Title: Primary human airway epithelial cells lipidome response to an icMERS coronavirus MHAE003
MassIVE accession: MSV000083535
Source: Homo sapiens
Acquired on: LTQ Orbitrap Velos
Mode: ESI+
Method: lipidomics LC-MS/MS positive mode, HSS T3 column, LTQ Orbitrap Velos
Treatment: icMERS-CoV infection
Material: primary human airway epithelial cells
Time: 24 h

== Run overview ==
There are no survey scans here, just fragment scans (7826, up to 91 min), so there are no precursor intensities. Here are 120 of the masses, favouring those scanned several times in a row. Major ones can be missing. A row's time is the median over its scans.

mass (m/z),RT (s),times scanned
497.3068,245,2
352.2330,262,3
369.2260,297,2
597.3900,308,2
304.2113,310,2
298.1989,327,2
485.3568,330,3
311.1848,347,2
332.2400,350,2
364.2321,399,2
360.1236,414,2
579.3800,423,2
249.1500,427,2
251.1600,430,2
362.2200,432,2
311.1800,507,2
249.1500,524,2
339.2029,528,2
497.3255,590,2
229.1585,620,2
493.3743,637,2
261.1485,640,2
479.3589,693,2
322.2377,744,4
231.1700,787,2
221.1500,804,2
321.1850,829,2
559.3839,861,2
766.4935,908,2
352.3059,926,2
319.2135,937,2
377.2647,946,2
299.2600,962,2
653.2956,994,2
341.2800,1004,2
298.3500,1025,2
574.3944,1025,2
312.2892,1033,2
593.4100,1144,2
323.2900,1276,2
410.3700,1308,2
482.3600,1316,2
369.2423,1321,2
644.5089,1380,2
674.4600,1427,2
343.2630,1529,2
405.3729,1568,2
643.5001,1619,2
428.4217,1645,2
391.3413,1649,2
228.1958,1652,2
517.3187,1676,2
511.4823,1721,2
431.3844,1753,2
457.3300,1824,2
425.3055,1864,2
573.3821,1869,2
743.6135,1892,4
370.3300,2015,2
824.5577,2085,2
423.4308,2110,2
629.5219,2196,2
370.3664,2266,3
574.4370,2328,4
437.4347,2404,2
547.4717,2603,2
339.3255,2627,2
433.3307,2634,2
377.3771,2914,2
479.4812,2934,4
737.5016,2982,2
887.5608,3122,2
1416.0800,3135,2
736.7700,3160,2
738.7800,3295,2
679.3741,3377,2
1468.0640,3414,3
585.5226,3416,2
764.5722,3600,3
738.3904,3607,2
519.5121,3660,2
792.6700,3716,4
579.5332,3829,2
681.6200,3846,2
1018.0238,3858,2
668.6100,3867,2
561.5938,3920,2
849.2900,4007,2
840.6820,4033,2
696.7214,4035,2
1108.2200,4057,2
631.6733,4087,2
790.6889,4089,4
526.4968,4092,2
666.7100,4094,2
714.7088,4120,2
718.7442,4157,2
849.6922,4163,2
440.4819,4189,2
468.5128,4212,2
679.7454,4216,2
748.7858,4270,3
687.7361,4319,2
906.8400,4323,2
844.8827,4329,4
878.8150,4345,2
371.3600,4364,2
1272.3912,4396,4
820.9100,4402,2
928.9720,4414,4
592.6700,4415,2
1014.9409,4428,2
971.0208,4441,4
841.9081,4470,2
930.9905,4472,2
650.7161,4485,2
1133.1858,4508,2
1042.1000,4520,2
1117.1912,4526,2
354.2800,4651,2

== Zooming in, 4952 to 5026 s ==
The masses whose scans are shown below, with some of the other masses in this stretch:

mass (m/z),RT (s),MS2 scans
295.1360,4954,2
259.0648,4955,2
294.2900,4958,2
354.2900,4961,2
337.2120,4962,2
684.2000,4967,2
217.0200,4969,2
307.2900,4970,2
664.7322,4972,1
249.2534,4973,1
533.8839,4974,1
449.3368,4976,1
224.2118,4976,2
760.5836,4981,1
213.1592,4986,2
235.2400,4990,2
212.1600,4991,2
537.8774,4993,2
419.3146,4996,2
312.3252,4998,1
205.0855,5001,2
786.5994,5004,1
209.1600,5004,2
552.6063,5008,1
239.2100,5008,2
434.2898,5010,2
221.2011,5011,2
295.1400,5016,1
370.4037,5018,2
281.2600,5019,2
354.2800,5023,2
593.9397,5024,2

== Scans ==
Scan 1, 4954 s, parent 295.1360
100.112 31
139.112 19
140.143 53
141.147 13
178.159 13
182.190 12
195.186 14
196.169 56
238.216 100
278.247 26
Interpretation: By mass alone: 100.112 C6H14N+. Formula: undetermined. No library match.

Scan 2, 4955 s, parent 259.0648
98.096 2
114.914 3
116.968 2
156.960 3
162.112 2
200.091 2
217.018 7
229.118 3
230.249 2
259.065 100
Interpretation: Neutral losses: C3H6 to 217.018. Formula: undetermined. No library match.

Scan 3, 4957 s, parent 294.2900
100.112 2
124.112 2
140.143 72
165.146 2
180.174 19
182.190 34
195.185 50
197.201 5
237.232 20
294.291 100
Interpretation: Likely formula C18H35N3 ([M+H]+, ion C18H36N3+). Estimated probability 0.87.
Assigned peaks: 294.291 = precursor | 237.232 = C15H29N2+ | 197.201 = C12H25N2+ | 195.185 = C12H23N2+ | 182.190 = C12H24N+ | 180.174 = C12H22N+ | 140.143 = C9H18N+

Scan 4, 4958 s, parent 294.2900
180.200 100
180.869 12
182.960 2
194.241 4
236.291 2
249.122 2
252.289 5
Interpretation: Ion formula C18H36N3+; adduct and structure open. This scan alone may not settle the call. Much of the strong signal is not assigned to this ion.

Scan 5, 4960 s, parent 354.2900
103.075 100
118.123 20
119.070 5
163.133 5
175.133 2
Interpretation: By mass alone: 119.070 C5H11O3+, 118.123 C6H16NO+. Formula: undetermined. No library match.

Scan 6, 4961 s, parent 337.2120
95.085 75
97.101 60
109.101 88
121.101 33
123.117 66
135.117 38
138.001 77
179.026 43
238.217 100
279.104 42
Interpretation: By mass alone: 135.117 C10H15+, 123.117 C9H15+, 121.101 C9H13+, 109.101 C8H13+, 97.101 C7H13+, 95.085 C7H11+. Formula: undetermined. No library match.

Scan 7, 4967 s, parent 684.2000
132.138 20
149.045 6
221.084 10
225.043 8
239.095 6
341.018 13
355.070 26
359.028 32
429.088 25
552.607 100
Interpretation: Reads as siloxane background ion. Estimated probability 0.95.

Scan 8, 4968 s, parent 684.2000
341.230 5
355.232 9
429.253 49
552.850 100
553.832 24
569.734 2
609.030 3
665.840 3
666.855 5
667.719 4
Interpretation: Reads as siloxane background ion. This scan alone may not settle the call. Estimated probability 0.93.

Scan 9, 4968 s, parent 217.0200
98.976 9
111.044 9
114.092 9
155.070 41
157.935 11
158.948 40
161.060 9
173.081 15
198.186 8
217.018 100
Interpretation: Formula: undetermined. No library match.

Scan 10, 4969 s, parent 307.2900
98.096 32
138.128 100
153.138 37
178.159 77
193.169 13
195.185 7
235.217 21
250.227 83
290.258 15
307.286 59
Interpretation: By mass alone: 98.096 C6H12N+. Formula: undetermined. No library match.

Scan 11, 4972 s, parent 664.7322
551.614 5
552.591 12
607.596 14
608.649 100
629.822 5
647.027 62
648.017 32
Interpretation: Reads as inorganic or metal-containing ion. This scan alone may not settle the call. Estimated probability 0.75.

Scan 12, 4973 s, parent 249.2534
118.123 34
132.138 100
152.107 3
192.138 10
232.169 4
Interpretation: By mass alone: 132.138 C7H18NO+, 118.123 C6H16NO+. Formula: undetermined. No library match.

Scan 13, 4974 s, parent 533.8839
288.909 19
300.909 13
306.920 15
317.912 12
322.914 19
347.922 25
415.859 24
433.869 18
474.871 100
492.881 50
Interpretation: Reads as inorganic or metal-containing ion. Estimated probability 0.80.

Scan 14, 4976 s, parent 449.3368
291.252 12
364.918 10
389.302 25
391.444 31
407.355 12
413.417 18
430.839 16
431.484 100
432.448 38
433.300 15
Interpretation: Ion formula probably C26H45N2O4+. This scan alone may not settle the call.

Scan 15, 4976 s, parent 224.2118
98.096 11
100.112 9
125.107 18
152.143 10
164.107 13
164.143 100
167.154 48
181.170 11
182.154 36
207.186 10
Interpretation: Likely formula C13H25N3 ([M+H]+, ion C13H26N3+). Estimated probability 0.87.
Assigned peaks: 207.186 = C13H23N2+ | 181.170 = C11H21N2+ | 167.154 = C10H19N2+ | 164.143 = C11H18N+ | 152.143 = C10H18N+ | 125.107 = C7H13N2+ | 100.112 = C6H14N+ | 98.096 = C6H12N+
Chance of each structure for C13H25N3 [M+H]+: CC(C)C1N2CC3(C)CN1CC(C)(C2)C3N (0.11) | not listed (0.89)

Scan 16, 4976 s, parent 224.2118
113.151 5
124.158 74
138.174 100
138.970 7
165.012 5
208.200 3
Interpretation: Ion formula C13H26N3+; adduct and structure open. This scan alone may not settle the call. Much of the strong signal is not assigned to this ion.

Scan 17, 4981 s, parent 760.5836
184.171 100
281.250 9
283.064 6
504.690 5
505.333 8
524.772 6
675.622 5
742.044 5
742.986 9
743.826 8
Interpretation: Ion formula probably C42H83NO8P+.

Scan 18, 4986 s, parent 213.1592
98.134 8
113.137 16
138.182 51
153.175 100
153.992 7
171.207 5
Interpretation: Ion formula probably C11H21N2O2+. Much of the strong signal is not assigned to this ion.

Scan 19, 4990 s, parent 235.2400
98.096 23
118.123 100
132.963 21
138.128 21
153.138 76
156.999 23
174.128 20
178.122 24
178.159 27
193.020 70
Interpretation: Possibly a dimer of the ion at 118.123. Formula: undetermined. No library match.

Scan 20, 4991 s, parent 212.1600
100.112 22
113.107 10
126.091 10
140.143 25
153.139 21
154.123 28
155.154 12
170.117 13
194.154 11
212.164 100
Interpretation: Formula: undetermined. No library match.

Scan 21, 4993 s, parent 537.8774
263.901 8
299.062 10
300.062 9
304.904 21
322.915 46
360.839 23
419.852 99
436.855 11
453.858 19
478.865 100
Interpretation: Reads as inorganic or metal-containing ion. Estimated probability 0.80.

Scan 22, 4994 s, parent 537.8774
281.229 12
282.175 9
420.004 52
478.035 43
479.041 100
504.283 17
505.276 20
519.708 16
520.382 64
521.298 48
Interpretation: Reads as inorganic or metal-containing ion. This scan alone may not settle the call. Estimated probability 0.78.

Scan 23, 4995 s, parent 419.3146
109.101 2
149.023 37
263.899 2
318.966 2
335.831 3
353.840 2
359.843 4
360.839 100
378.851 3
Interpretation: Likely formula C26H42O4 ([M+H]+, ion C26H43O4+). Much of the strong signal is not assigned to this ion.

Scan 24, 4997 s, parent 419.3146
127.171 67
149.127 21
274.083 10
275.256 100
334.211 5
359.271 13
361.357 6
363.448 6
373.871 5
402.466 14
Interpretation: Ion formula probably C26H43O4+. This scan alone may not settle the call.

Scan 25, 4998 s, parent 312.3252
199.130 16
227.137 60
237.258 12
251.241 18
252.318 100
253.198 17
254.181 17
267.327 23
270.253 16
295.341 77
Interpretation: Ion formula probably C20H42NO+. Much of the strong signal is not assigned to this ion.

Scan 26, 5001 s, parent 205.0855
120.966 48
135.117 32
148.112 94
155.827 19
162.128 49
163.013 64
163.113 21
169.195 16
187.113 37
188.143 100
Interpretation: Formula: undetermined. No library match.

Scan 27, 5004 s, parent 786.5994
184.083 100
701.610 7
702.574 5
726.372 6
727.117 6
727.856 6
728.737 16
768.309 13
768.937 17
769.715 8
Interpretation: Ion formula probably C44H85NO8P+.

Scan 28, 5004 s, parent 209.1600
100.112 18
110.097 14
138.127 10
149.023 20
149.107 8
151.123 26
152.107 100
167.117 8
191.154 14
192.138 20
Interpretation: Formula: undetermined. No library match.

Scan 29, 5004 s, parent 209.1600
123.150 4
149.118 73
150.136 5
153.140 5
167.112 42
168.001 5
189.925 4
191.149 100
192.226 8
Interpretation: Neutral losses: H2O to 191.149, C3H6 to 167.112. Formula: undetermined. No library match.

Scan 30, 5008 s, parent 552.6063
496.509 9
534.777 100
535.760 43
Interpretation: Ion formula probably C37H78NO+.

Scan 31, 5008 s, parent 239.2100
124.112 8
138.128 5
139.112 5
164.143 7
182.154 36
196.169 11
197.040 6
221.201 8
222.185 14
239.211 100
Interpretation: Likely formula C14H26N2O ([M+H]+, ion C14H27N2O+). Estimated probability 0.71.
Assigned peaks: 239.211 = precursor | 222.185 = C14H24NO+ | 221.201 = C14H25N2+ | 196.169 = C12H22NO+ | 182.154 = C11H20NO+ | 164.143 = C11H18N+ | 139.112 = C9H15O+ | 138.128 = C9H16N+ | 124.112 = C8H14N+

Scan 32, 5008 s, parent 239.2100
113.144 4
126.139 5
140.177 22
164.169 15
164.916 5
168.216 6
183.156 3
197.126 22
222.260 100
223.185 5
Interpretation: Ion formula C14H27N2O+; adduct and structure open. This scan alone may not settle the call. Much of the strong signal is not assigned to this ion.

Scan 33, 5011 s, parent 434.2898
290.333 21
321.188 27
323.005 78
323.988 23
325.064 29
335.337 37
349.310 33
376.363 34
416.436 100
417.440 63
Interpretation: Ion formula probably C25H40NO5+. Much of the strong signal is not assigned to this ion.

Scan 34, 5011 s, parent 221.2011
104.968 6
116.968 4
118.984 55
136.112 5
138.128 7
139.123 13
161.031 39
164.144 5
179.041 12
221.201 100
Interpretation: Ion formula probably C14H25N2+. Another ion of the same compound would help confirm this.

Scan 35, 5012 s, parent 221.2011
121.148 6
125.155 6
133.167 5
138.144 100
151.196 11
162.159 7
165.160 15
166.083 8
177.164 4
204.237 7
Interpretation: Ion formula probably C14H25N2+. Another ion of the same compound would help confirm this.

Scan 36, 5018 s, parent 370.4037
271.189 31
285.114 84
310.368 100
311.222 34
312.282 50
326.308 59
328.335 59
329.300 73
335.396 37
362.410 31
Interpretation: Ion formula C24H52NO+; adduct and structure open. This scan alone may not settle the call. Much of the strong signal is not assigned to this ion.

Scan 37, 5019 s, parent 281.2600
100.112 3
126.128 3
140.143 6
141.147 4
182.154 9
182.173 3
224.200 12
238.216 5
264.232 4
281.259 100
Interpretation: Likely formula C17H32N2O ([M+H]+, ion C17H33N2O+). Estimated probability 0.73.
Assigned peaks: 281.259 = precursor | 264.232 = C17H30NO+ | 238.216 = C15H28NO+ | 224.200 = C14H26NO+ | 182.154 = C11H20NO+ | 140.143 = C9H18N+ | 126.128 = C8H16N+ | 100.112 = C6H14N+

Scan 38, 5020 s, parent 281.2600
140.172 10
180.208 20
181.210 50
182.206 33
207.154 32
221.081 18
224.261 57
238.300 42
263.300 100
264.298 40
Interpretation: Ion formula probably C17H33N2O+. This scan alone may not settle the call. Much of the strong signal is not assigned to this ion.

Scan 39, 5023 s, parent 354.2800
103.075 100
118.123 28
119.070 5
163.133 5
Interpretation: By mass alone: 163.133 C8H19O3+, 119.070 C5H11O3+, 118.123 C6H16NO+. Formula: undetermined. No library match.

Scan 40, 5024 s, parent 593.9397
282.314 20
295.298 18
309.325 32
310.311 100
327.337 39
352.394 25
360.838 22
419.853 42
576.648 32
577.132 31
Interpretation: Formula: undetermined. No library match.

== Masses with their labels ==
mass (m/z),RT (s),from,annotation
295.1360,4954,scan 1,no label
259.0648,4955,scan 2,no label
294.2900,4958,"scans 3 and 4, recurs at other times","probably C18H35N3 [M+H]+ (perhaps background, or a peak's tail)"
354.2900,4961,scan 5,no label
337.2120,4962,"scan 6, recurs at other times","no label (perhaps background, or a peak's tail)"
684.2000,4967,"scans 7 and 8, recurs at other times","probably a siloxane background ion (perhaps background, or a peak's tail)"
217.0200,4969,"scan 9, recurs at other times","no label (perhaps background, or a peak's tail)"
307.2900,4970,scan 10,no label
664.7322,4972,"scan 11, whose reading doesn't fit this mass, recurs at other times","no label (perhaps background, or a peak's tail)"
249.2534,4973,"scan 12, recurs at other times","no label (perhaps background, or a peak's tail)"
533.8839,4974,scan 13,probably an inorganic or metal-containing ion
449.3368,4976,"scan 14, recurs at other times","tentatively C26H45N2O4+ (perhaps background, or a peak's tail)"
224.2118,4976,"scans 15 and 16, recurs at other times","probably C13H25N3 [M+H]+ (perhaps background, or a peak's tail)"
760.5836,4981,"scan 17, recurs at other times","tentatively C42H83NO8P+ (perhaps background, or a peak's tail)"
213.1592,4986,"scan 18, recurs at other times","tentatively C11H21N2O2+ (the spectrum may be mixed) (perhaps background, or a peak's tail)"
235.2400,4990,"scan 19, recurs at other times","no label (perhaps background, or a peak's tail)"
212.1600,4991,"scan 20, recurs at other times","no label (perhaps background, or a peak's tail)"
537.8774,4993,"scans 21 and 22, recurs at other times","probably an inorganic or metal-containing ion (perhaps background, or a peak's tail)"
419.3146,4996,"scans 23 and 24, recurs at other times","probably C26H42O4 [M+H]+ (the spectrum may be mixed) (perhaps background, or a peak's tail)"
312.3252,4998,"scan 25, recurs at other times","tentatively C20H42NO+ (the spectrum may be mixed) (perhaps background, or a peak's tail)"
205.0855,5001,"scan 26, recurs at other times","no label (perhaps background, or a peak's tail)"
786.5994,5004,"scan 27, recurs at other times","tentatively C44H85NO8P+ (perhaps background, or a peak's tail)"
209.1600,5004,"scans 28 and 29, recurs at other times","no label (perhaps background, or a peak's tail)"
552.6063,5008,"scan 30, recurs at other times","tentatively C37H78NO+ (perhaps background, or a peak's tail)"
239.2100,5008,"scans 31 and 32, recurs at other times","probably C14H26N2O [M+H]+ (perhaps background, or a peak's tail)"
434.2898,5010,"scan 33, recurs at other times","tentatively C25H40NO5+ (the spectrum may be mixed) (perhaps background, or a peak's tail)"
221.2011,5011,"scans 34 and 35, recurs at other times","tentatively C14H25N2+ (perhaps background, or a peak's tail)"
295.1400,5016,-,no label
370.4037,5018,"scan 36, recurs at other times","probably C24H52NO+ (the spectrum may be mixed) (perhaps background, or a peak's tail)"
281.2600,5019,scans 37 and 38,probably C17H32N2O [M+H]+
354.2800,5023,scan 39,no label
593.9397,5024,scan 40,no label